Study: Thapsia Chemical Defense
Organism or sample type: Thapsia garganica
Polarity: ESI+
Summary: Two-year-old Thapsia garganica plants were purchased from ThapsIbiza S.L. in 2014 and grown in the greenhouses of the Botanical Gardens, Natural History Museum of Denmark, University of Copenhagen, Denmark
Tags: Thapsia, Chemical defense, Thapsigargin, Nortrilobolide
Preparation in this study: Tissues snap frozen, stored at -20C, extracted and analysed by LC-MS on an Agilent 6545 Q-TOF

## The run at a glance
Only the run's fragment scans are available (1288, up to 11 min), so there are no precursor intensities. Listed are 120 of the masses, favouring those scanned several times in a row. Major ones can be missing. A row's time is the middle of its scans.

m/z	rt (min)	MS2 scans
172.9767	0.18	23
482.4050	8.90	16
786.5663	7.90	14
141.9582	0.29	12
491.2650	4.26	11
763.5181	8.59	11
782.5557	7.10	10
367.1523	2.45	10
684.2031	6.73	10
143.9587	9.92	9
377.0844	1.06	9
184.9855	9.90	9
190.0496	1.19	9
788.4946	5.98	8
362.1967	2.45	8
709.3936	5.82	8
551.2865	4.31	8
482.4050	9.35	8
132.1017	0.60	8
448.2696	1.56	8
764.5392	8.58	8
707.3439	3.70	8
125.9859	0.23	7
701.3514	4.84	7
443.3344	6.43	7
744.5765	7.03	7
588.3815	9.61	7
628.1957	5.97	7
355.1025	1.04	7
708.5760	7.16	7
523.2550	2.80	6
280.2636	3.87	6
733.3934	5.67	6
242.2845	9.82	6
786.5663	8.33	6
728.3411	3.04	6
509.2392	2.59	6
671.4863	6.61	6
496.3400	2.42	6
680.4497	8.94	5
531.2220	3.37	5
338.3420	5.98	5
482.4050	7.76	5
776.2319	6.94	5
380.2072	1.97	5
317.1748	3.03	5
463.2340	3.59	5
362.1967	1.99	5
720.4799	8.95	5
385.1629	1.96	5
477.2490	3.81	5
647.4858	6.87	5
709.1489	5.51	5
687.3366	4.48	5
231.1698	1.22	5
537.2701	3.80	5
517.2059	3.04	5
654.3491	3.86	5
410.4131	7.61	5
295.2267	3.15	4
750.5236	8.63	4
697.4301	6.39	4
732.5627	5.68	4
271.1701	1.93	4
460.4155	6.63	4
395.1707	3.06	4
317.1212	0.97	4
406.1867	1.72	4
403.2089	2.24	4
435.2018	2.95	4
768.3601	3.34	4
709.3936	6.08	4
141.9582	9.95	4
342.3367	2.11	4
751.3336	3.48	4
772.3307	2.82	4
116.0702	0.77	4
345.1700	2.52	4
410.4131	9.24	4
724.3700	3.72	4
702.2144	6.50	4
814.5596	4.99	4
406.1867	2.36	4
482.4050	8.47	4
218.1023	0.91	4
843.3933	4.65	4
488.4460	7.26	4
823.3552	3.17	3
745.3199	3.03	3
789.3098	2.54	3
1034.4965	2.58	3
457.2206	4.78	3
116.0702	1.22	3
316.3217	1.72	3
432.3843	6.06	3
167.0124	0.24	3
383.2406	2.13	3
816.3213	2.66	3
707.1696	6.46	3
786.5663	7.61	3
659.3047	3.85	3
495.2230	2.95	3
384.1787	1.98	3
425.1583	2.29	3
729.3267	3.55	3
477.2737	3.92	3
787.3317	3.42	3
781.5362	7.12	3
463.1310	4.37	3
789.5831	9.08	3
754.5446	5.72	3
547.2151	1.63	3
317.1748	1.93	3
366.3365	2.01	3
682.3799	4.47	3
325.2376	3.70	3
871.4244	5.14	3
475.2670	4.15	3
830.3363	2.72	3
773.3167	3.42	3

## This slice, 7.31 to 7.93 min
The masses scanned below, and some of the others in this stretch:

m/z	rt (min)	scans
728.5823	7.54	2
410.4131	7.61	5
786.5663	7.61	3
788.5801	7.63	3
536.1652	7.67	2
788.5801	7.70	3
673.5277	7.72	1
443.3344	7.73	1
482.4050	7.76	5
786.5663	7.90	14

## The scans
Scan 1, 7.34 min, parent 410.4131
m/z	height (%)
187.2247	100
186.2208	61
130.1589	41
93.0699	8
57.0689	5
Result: By mass alone: 130.1589 C8H20N+, 93.0699 C7H9+.

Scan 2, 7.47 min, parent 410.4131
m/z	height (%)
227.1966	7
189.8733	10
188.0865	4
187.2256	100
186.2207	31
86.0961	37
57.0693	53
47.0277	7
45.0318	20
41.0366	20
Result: By mass alone: 86.0961 C5H12N+, 57.0693 C4H9+. Often a marker: 86.0961 (leucine or isoleucine immonium); isomers are possible.

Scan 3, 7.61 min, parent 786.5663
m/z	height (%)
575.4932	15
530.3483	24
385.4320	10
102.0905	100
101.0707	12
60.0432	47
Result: By mass alone: 101.0707 C4H9N2O+, 60.0432 C2H6NO+.

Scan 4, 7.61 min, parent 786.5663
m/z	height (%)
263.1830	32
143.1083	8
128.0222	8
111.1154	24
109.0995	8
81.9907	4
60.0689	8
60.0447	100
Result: A weak lead: PS O-37:3, C43H80NO9P, [M+H]+. Confidence 0.59.
Peak assignments:
263.1830: C13H27O5+
111.1154: C8H15+
60.0447: C2H6NO+

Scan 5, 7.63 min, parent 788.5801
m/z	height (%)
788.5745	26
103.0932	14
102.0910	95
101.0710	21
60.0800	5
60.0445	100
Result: By mass alone: 101.0710 C4H9N2O+, 60.0800 C3H10N+, 60.0445 C2H6NO+.

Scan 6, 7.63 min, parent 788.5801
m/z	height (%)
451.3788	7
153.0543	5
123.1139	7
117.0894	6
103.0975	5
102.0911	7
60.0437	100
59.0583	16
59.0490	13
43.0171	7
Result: By mass alone: 153.0543 C8H9O3+, 103.0975 C3H11N4+, 102.0911 C5H12NO+, 60.0437 C2H6NO+, 59.0490 C3H7O+, 43.0171 C2H3O+.

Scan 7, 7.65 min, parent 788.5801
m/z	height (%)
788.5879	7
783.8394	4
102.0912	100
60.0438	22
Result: By mass alone: 102.0912 C5H12NO+, 60.0438 C2H6NO+.

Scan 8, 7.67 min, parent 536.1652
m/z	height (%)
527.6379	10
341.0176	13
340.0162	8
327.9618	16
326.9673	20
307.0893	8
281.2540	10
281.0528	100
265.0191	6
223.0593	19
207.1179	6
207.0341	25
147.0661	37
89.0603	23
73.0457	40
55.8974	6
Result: Likely siloxane background ion. Confidence 0.95.

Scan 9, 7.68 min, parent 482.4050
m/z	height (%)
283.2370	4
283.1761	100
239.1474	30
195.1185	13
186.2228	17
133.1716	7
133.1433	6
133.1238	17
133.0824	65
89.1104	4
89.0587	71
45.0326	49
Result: The ion is C25H56NO7+. This scan alone may not settle the call.

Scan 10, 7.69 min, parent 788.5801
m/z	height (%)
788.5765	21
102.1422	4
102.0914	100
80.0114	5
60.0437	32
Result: By mass alone: 102.0914 C5H12NO+, 60.0437 C2H6NO+.

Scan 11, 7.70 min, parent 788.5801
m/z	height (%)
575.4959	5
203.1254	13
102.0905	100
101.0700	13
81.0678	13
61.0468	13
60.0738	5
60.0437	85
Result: By mass alone: 101.0700 C4H9N2O+, 60.0437 C2H6NO+.

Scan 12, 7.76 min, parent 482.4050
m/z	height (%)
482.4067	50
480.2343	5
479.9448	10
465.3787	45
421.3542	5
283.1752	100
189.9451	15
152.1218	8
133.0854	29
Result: Precursor loses NH3 to 465.3787. Ranked ion formulas (unconfirmed): C29H53N3NaO+ 0.08.

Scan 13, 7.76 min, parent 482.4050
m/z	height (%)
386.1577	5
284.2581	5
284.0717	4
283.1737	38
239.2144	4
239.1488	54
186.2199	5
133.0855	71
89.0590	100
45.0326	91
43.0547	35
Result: C25H56NO7+; most likely C25H52O7 as [M+NH4]+. No structure assigned. Confidence 0.83. Class: Organooxygen compounds.
Chance of each structure for C25H52O7 [M+NH4]+:
CCCCCCCCCCCCCOCCOCCOCCOCCOCCOCCO 12%
CCCCCCCCCCCC(C)OCCOCCOCCOCCOCCOCCO (in silico) 7%
not listed 81%
Peak assignments:
283.1737: C12H27O7+
239.1488: C10H23O6+
186.2199: C12H28N+
45.0326: C2H5O+
43.0547: C3H7+

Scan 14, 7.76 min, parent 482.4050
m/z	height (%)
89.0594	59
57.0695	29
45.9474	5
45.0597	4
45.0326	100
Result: Best ion formula, uncertain: C25H56NO7+. Confidence 0.54.
Peak assignments:
57.0695: C4H9+
45.0326: C2H5O+

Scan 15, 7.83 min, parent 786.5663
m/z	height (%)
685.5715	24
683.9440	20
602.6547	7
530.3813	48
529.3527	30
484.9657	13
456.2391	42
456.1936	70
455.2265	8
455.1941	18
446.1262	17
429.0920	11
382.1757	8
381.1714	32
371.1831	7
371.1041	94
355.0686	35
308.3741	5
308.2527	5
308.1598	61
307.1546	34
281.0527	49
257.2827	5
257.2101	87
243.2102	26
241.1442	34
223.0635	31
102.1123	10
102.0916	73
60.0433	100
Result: By mass alone: 102.0916 C5H12NO+, 60.0433 C2H6NO+.

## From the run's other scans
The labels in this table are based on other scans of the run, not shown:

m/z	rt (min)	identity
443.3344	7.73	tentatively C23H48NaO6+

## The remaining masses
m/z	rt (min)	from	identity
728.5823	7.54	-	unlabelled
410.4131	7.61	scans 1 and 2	unlabelled
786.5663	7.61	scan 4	tentatively PS O-37:3, C43H80NO9P [M+H]+
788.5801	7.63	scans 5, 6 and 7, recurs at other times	unlabelled (perhaps background, or a peak's tail)
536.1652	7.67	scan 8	probably a siloxane background ion
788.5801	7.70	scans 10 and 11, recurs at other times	unlabelled (perhaps background, or a peak's tail)
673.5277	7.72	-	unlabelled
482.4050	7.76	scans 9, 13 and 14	probably C25H52O7 [M+NH4]+
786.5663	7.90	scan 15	unlabelled